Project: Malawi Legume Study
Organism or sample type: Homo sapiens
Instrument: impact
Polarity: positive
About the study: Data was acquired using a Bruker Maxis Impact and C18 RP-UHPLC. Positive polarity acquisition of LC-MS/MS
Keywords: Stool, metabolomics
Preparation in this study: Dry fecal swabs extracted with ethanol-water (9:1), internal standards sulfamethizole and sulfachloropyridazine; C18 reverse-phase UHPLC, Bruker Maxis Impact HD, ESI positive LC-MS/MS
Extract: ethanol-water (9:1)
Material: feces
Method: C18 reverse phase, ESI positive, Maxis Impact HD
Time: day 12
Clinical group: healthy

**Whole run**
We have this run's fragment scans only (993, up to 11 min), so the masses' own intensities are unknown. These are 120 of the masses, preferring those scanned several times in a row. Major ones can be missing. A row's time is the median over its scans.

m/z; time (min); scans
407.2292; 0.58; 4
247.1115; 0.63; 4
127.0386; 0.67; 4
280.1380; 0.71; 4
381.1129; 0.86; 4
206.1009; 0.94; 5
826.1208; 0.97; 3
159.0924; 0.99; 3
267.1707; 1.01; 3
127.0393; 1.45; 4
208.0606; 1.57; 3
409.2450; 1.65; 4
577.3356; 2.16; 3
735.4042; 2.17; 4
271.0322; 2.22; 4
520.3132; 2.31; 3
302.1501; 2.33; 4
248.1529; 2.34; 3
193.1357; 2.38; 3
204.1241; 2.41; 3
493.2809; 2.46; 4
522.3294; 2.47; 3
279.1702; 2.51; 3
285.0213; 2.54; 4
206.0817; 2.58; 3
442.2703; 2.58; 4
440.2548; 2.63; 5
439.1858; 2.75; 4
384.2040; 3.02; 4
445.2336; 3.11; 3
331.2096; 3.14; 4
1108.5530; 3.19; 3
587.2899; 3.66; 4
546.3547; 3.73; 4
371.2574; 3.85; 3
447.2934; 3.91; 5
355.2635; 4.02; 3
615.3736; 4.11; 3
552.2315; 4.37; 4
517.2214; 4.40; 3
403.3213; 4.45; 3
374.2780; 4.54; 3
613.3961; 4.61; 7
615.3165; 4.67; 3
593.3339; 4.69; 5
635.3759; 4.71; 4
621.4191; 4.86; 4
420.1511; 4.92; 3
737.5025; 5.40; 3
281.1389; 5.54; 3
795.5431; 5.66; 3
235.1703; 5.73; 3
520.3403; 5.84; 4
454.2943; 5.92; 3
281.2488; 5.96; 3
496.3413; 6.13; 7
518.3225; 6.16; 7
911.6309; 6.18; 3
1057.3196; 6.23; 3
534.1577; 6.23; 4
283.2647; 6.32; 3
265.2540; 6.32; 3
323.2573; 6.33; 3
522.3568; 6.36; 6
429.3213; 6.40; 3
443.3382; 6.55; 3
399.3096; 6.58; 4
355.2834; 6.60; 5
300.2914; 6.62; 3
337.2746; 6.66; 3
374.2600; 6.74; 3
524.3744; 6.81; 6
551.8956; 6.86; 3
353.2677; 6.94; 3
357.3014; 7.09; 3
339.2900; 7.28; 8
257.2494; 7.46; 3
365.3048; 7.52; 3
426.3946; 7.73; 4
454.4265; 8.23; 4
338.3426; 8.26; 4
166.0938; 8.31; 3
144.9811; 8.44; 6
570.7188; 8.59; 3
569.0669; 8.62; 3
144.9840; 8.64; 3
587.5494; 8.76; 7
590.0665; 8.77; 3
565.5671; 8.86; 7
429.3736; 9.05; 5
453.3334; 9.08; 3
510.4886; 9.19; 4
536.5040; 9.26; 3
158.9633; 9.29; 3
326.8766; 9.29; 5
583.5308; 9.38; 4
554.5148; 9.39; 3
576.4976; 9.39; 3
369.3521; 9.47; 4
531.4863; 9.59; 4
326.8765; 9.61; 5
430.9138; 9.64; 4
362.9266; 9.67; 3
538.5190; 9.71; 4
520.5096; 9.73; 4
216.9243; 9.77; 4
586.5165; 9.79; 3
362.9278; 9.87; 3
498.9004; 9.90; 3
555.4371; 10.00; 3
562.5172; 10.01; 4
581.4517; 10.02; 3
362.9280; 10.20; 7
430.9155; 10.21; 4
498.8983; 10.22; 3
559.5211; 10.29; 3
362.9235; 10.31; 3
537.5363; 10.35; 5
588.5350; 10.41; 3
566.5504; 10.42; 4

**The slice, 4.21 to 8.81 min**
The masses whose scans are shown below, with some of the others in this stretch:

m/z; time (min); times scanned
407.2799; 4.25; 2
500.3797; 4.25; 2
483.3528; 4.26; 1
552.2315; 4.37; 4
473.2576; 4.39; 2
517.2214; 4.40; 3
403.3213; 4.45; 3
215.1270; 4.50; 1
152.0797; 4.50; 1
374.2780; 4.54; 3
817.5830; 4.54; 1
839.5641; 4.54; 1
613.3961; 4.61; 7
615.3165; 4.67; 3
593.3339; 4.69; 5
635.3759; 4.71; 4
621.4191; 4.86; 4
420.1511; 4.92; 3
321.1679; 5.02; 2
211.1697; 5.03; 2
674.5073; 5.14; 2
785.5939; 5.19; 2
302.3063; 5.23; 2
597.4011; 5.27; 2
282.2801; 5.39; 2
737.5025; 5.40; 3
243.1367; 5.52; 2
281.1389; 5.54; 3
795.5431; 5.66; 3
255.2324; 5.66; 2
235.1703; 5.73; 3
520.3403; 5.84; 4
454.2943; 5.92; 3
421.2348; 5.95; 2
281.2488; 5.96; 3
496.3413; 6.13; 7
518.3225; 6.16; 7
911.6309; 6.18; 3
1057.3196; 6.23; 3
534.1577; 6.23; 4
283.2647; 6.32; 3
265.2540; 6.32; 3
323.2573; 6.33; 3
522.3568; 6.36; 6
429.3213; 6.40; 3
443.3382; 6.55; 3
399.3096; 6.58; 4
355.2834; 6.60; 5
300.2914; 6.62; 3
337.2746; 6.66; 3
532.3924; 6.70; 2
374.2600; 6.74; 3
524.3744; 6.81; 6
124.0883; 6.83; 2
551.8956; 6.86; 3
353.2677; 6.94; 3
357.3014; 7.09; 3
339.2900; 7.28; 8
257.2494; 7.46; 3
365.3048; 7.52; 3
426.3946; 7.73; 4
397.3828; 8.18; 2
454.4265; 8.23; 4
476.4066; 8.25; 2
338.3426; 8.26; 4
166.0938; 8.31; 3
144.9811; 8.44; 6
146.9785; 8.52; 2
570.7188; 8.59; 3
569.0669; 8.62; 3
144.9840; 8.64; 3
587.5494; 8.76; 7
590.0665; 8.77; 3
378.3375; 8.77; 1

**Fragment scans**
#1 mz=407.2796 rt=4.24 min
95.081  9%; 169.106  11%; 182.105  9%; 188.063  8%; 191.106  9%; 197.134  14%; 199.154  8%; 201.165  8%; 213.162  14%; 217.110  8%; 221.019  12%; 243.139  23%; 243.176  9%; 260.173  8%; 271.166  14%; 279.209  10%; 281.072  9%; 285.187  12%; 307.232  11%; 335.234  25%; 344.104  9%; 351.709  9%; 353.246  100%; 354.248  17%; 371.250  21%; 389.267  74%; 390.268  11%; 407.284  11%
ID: Ion formula C24H39O5+; adduct and structure open. Class: Steroids and steroid derivatives.
Chance of each structure for C24H38O5 [M+H]+: 3-alpha-7-beta-12-keto, CC(CCC(=O)O)C1CCC2C3C(O)CC4CC(O)CCC4(C)C3CC(=O)C12C: 7%; CC1CCC(=O)OC2CC3C4C(O)CC5CC(O)CCC5(C)C4CC(O)C3(C)C12: 3%; none of these: 90%
Peak formulas, by exact mass: 407.284: C24H39O5+ (precursor); 389.267: C24H37O4+; 353.246: C24H33O2+; 279.209: C21H27+; 243.176: C17H23O+; 213.162: C16H21+; 201.165: C15H21+; 197.134: C15H17+; 191.106: C12H15O2+

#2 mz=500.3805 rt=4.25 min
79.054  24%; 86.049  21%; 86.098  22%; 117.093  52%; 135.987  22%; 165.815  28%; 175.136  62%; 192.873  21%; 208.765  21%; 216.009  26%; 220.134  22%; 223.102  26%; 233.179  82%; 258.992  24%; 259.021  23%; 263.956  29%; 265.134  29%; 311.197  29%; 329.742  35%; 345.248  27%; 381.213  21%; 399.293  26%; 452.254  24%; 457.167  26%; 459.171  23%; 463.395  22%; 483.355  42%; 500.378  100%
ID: Ion formula probably C24H54NO9+. Much of the strong signal is not assigned to this ion.

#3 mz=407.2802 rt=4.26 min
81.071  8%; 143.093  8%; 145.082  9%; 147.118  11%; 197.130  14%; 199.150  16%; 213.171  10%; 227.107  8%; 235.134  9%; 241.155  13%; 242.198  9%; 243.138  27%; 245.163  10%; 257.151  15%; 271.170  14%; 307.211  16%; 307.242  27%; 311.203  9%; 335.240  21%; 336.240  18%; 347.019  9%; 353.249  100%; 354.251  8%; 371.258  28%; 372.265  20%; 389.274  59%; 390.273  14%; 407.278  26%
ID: Ion formula C24H39O5+; adduct and structure open.

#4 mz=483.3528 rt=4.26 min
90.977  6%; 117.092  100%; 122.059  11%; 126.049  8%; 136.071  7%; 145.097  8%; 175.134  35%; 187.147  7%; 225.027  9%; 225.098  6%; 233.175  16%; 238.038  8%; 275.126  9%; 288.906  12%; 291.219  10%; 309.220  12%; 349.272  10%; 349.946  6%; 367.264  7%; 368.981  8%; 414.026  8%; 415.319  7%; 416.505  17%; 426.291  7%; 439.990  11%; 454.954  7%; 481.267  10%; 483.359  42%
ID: [M+H]+ of C24H50O9, probably PPG (8), CC(O)COC(C)COC(C)COC(C)COC(C)COC(C)COC(C)COC(C)CO. Class: Organooxygen compounds.
Chance of each structure for C24H50O9 [M+H]+: PPG (8), CC(O)COC(C)COC(C)COC(C)COC(C)COC(C)COC(C)COC(C)CO: 82%; none of these: 18%
Peak formulas, by exact mass: 349.272: C22H37O3+; 291.219: C15H31O5+; 233.175: C12H25O4+; 225.098: C8H17O7+; 187.147: C14H19+; 175.134: C9H19O3+; 117.092: C6H13O2+

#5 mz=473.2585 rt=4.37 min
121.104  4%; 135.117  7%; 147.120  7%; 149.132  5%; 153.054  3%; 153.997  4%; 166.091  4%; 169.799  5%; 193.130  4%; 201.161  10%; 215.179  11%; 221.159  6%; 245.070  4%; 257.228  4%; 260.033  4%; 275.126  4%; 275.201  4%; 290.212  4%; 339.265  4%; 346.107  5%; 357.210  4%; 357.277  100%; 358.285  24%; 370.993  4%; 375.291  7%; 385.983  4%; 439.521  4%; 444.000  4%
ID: Ion formula C24H41O7S+; adduct and structure open. Much of the strong signal is not assigned to this ion.

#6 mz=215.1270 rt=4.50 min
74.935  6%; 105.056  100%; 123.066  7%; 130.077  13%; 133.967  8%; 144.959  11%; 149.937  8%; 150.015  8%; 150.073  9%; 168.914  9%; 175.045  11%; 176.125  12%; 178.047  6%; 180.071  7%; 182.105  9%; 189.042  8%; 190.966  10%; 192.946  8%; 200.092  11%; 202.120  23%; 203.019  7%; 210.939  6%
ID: Formula candidates: C11H19O4+ 0.08.

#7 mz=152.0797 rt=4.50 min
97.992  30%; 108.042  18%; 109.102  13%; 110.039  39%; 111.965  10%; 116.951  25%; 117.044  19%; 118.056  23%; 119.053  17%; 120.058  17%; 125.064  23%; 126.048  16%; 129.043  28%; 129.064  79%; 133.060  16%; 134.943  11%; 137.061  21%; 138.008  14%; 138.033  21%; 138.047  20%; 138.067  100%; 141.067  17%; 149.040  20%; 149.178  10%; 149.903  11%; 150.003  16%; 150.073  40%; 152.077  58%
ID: Not annotated.

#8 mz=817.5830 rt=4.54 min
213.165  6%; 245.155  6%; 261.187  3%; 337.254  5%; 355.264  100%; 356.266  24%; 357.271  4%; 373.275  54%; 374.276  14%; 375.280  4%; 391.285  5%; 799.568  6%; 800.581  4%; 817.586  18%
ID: Ion formula C48H81O10+; adduct and structure open. Class: Steroids and steroid derivatives.
Peak formulas, by exact mass: 817.586: C48H81O10+ (precursor); 799.568: C48H79O9+; 391.285: C24H39O4+; 373.275: C24H37O3+; 355.264: C24H35O2+; 337.254: C24H33O+; 245.155: C16H21O2+; 213.165: C16H21+

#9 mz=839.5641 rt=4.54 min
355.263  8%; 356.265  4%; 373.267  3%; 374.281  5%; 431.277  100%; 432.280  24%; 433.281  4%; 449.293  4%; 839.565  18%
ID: Ion formula C48H80NaO10+; adduct and structure open. Class: Steroids and steroid derivatives.

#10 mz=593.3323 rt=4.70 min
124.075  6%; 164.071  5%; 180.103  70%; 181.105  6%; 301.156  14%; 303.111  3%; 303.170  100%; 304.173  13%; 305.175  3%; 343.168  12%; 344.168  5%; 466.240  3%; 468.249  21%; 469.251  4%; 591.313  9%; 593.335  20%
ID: C33H45N4O6+; most likely C33H44N4O6 as [M+H]+. No structure assigned. Class: Tetrapyrroles and derivatives.
Chance of each structure for C33H44N4O6 [M+H]+: Urobilinogen, CCC1=C(C)C(Cc2[nH]c(Cc3[nH]c(CC4NC(=O)C(C)=C4CC)c(C)c3CCC(=O)O)c(CCC(=O)O)c2C)NC1=O: 47%; CCC1=C(C)C(Cc2[nH]c(Cc3[nH]c(CC4NC(=O)C(CC)=C4C)c(C)c3CCC(=O)O)c(CCC(=O)O)c2C)NC1=O: 14%; none of these: 39%
Peak formulas, by exact mass: 593.335: C33H45N4O6+ (precursor); 468.249: C26H34N3O5+; 303.170: C17H23N2O3+; 301.156: C17H21N2O3+; 180.103: C10H14NO2+; 164.071: C9H10NO2+; 124.075: C7H10NO+

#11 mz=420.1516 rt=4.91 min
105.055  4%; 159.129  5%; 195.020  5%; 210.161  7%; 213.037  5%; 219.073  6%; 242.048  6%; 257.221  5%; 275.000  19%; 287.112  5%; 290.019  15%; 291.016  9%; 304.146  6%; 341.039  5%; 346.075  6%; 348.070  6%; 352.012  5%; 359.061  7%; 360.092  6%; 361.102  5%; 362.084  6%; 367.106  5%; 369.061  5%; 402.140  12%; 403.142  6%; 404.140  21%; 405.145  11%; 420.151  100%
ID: Ion formula probably C23H28Cl2NO2+. A better scan would help confirm this.

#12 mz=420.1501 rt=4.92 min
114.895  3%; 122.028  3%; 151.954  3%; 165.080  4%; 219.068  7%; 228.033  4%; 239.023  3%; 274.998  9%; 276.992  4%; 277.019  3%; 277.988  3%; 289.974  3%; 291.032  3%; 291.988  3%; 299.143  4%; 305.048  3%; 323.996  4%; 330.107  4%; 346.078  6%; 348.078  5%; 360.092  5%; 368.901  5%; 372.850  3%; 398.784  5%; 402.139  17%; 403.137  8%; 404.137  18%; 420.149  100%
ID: Ion formula probably C23H28Cl2NO2+. A better scan would help confirm this.

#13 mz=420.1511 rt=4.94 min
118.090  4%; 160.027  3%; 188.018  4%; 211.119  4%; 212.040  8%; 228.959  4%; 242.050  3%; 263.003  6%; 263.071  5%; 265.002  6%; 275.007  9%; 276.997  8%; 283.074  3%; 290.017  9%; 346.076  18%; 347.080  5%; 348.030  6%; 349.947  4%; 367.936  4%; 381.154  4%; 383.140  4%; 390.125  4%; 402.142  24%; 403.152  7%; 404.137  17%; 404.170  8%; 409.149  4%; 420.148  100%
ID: Ion formula probably C23H28Cl2NO2+. A better scan would help confirm this.

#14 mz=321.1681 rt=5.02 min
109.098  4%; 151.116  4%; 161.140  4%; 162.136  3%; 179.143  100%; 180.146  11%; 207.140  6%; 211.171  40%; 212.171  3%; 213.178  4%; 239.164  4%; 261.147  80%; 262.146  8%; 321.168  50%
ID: Precursor loses C2H4O2 to 261.147. Formula candidates: C18H25O5+ 0.15.

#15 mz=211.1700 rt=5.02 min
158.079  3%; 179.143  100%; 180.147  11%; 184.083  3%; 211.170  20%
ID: C13H23O2+; most likely C13H22O2 as [M+H]+. No structure assigned.
Peak formulas, by exact mass: 211.170: C13H23O2+ (precursor); 179.143: C12H19O+

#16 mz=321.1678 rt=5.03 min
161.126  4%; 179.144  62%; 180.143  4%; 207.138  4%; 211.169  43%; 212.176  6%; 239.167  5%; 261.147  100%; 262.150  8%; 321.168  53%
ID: Precursor loses C2H4O2 to 261.147. Formula candidates: C18H25O5+ 0.12.

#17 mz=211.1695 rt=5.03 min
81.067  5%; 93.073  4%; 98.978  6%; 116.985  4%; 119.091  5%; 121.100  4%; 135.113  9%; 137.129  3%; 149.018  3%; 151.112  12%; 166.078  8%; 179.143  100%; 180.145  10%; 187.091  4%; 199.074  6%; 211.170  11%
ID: C13H23O2+; most likely C13H22O2 as [M+H]+. No structure assigned.
Peak formulas, by exact mass: 211.170: C13H23O2+ (precursor); 179.143: C12H19O+; 151.112: C10H15O+

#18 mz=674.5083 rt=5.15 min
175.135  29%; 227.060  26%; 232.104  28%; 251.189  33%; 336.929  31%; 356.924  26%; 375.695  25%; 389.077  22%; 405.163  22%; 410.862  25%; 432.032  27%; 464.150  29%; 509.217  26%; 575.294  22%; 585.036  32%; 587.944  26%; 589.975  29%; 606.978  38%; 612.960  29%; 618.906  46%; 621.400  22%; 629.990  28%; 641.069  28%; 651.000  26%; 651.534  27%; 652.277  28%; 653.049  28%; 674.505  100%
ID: Ion formula probably C33H72NO12+. A better scan would help confirm this. Much of the strong signal is not assigned to this ion.

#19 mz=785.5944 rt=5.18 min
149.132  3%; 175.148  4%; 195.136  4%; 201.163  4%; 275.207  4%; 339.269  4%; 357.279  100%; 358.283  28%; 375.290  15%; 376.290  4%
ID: Ion formula C48H81O8+; adduct and structure open. Class: Steroids and steroid derivatives. A better scan would help confirm this.
Peak formulas, by exact mass: 375.290: C24H39O3+; 357.279: C24H37O2+

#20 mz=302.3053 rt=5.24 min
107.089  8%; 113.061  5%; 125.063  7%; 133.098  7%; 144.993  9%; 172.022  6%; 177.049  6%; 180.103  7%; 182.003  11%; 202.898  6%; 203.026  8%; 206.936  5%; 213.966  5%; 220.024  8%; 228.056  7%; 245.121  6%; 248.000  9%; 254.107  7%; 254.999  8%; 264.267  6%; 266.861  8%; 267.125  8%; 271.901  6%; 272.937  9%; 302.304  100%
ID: Ion formula probably C18H40NO2+.

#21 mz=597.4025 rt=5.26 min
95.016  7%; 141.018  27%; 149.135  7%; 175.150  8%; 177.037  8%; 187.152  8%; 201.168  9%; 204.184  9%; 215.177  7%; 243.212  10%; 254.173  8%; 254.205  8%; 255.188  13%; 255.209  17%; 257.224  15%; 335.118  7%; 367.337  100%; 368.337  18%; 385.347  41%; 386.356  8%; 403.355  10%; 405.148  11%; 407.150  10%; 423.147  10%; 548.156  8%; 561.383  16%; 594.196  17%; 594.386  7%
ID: Ion formula probably C33H57O9+. Class: Steroids and steroid derivatives.
Chance of each structure for C33H56O9 [M+H]+: CC(C)CCCC(C)C1CCC2C3C(O)CC4CC(OC5OC(C(=O)O)C(O)C(O)C5O)CCC4(C)C3CC(O)C12C (in silico): 11%; none of these: 89%
Peak formulas, by exact mass: 561.383: C33H53O7+; 403.355: C27H47O2+; 385.347: C27H45O+; 367.337: C27H43+; 257.224: C19H29+; 255.209: C19H27+; 243.212: C18H27+; 141.018: C6H5O4+

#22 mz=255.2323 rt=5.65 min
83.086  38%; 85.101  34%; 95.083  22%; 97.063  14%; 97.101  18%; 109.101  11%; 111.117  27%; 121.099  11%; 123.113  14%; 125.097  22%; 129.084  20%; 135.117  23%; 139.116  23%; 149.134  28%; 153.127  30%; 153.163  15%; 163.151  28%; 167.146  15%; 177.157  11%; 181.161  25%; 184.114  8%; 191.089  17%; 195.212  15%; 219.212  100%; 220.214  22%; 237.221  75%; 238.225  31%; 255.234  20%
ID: Ion formula C16H31O2+; adduct and structure open.
Peak formulas, by exact mass: 255.234: C16H31O2+ (precursor); 237.221: C16H29O+; 219.212: C16H27+; 195.212: C14H27+; 153.163: C11H21+; 153.127: C10H17O+; 135.117: C10H15+; 125.097: C8H13O+; 111.117: C8H15+; 109.101: C8H13+; 97.101: C7H13+; 85.101: C6H13+; 83.086: C6H11+

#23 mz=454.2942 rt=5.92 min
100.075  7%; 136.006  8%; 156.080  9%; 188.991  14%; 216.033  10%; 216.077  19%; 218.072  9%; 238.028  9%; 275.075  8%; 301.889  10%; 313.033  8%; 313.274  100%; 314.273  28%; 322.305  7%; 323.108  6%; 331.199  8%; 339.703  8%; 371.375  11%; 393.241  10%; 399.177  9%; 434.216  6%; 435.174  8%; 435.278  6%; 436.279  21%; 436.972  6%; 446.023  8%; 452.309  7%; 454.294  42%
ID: Lipid: LPE 16:0 (C21H44NO7P, [M+H]+).
Peak formulas, by exact mass: 454.294: C21H45NO7P+ (precursor); 393.241: C19H38O6P+; 313.274: C19H37O3+; 156.080: C11H10N+; 100.075: C5H10NO+

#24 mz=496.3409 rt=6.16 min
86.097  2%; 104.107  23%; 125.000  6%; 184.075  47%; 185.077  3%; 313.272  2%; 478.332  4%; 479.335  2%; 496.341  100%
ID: Lipid: LPC 16:0 (C24H50NO7P, [M+H]+).
Peak formulas, by exact mass: 496.341: C24H51NO7P+ (precursor); 478.332: C24H49NO6P+; 125.000: C2H6O4P+; 104.107: C5H14NO+

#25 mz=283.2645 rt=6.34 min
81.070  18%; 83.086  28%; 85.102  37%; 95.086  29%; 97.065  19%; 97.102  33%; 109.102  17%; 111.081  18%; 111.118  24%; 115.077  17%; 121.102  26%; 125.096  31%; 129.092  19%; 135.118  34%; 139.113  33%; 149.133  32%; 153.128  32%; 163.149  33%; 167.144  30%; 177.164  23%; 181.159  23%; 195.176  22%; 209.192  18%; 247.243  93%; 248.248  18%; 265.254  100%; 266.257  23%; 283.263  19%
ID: Ion formula C18H35O2+; adduct and structure open.
Peak formulas, by exact mass: 283.263: C18H35O2+ (precursor); 265.254: C18H33O+; 247.243: C18H31+; 195.176: C13H23O+; 181.159: C12H21O+; 167.144: C11H19O+; 153.128: C10H17O+; 149.133: C11H17+; 139.113: C9H15O+; 129.092: C7H13O2+; 125.096: C8H13O+; 121.102: C9H13+; 115.077: C6H11O2+; 111.118: C8H15+; 111.081: C7H11O+; 109.102: C8H13+; 97.102: C7H13+; 97.065: C6H9O+; 95.086: C7H11+; 85.102: C6H13+; 83.086: C6H11+; 81.070: C6H9+

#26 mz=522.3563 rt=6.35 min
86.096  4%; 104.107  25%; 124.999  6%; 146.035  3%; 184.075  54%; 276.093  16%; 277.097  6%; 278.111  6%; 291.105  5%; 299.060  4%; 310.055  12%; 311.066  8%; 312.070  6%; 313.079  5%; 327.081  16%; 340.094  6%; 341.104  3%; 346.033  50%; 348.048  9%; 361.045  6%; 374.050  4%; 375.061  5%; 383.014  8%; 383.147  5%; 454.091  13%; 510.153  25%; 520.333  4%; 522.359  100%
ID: [M+H]+ of LPC 18:1, C26H52NO7P (rule-based lipid annotation).
Peak formulas, by exact mass: 522.359: C26H53NO7P+ (precursor); 184.075: C12H10NO+; 124.999: C2H6O4P+; 104.107: C5H14NO+; 86.096: C5H12N+

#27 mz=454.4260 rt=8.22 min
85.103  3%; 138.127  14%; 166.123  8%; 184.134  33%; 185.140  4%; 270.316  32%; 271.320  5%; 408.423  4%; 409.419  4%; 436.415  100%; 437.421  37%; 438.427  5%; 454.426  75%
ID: [M+H]+ of C28H55NO3; a weak lead is 10-(octadecylamino)-10-oxodecanoic acid, CCCCCCCCCCCCCCCCCCNC(=O)CCCCCCCCC(=O)O or something close to it. Class: Fatty Acyls.
Peak formulas, by exact mass: 454.426: C28H56NO3+ (precursor); 436.415: C28H54NO2+; 270.316: C18H40N+; 184.134: C10H18NO2+; 166.123: C10H16NO+; 138.127: C9H16N+

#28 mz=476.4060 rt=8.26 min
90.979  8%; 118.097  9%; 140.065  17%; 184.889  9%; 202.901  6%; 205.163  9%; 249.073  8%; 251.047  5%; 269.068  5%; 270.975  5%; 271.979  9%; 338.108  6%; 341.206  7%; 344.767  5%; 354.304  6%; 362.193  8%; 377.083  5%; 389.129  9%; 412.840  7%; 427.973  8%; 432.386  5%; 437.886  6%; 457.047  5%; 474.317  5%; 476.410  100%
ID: Comes out with scan 27, and the two masses fit one molecule, C28H55NO3, as [M+H]+ there and [M+Na]+ here. So this ion is probably C28H55NNaO3+.

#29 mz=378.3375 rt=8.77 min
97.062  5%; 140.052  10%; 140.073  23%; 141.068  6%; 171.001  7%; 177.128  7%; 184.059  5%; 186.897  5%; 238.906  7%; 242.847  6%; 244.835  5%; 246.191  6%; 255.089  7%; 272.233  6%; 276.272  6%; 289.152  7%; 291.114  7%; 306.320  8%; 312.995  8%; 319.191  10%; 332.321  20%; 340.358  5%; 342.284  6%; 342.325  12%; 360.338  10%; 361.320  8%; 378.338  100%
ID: Ion formula C24H44NO2+; adduct and structure open. A better scan would help confirm this.

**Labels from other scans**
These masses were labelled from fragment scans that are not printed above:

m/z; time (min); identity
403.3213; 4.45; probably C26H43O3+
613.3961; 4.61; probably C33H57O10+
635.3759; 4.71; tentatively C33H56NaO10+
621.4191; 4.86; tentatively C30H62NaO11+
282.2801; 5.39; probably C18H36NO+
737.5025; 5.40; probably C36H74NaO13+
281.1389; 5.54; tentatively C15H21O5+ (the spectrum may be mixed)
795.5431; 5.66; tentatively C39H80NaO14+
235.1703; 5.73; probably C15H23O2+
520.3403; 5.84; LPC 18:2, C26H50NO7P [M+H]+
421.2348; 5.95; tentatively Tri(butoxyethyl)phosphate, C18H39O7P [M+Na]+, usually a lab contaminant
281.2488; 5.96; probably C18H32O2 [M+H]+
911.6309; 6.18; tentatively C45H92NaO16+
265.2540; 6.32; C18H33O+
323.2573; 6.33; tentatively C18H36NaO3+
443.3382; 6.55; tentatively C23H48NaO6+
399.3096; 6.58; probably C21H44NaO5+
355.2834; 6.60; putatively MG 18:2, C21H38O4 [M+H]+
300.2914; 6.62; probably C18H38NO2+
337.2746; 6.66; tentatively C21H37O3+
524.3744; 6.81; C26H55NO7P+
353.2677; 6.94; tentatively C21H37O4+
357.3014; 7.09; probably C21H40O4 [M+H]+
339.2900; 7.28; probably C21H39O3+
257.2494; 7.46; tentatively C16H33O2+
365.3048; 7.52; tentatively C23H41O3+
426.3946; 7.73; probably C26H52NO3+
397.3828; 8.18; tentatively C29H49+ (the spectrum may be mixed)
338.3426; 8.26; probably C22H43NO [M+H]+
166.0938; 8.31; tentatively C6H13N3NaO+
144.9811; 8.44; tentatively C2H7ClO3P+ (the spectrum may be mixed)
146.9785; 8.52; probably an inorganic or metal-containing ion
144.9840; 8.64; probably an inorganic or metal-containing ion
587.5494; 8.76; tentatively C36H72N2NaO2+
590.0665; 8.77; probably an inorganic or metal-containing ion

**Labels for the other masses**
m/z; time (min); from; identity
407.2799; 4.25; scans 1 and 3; C24H39O5+
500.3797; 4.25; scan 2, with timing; probably [M+NH4]+ of the molecule that gives 483.3528 (likely PPG (8)), usually a lab contaminant
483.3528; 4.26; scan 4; likely PPG (8), C24H50O9 [M+H]+, usually a lab contaminant
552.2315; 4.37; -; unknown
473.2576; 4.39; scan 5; probably C24H41O7S+ (the spectrum may be mixed)
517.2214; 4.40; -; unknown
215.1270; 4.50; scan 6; unknown
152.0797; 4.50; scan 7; unknown
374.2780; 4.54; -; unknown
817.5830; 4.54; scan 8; C48H81O10+
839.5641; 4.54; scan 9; C48H80NaO10+
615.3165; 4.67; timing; probably [M+Na]+ of the molecule that gives 593.3339 (C33H44N4O6)
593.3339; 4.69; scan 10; probably C33H44N4O6 [M+H]+
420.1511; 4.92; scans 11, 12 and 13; tentatively C23H28Cl2NO2+
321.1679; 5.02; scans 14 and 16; unknown
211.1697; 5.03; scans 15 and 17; probably C13H22O2 [M+H]+
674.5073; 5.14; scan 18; tentatively C33H72NO12+ (the spectrum may be mixed)
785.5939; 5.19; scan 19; probably C48H81O8+
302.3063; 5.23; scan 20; tentatively C18H40NO2+
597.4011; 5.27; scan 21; tentatively C33H57O9+
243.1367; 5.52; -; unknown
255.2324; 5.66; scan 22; C16H31O2+
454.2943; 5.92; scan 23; LPE 16:0, C21H44NO7P [M+H]+
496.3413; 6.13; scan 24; LPC 16:0, C24H50NO7P [M+H]+
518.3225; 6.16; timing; probably [M+Na]+ of the molecule that gives 496.3413 (LPC 16:0)
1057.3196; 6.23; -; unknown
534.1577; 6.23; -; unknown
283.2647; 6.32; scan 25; C18H35O2+
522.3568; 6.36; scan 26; LPC 18:1, C26H52NO7P [M+H]+
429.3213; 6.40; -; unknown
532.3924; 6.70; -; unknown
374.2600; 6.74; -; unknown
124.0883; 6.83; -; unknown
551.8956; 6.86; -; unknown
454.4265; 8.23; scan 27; tentatively 10-(octadecylamino)-10-oxodecanoic acid or an isomer, C28H55NO3 [M+H]+, usually a lab contaminant
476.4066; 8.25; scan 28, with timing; probably [M+Na]+ of the molecule that gives 454.4265 (tentatively 10-(octadecylamino)-10-oxodecanoic acid or an isomer), usually a lab contaminant
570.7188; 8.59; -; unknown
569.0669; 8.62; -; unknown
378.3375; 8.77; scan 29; probably C24H44NO2+

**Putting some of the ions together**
- At 4.26 min, 2 masses probably come from one molecule, likely PPG (8) (C24H50O9), usually a lab contaminant: 483.3528 [M+H]+ and 500.3797 [M+NH4]+.
- At 4.69 min, 2 masses probably come from one molecule, C33H44N4O6: 593.3339 [M+H]+ and 615.3165 [M+Na]+.
- At 6.13 min, 2 masses probably come from one molecule, LPC 16:0 (C24H50NO7P): 496.3413 [M+H]+ and 518.3225 [M+Na]+.
- At 8.23 min, 2 masses probably come from one molecule, tentatively 10-(octadecylamino)-10-oxodecanoic acid or an isomer (C28H55NO3), usually a lab contaminant: 454.4265 [M+H]+ and 476.4066 [M+Na]+.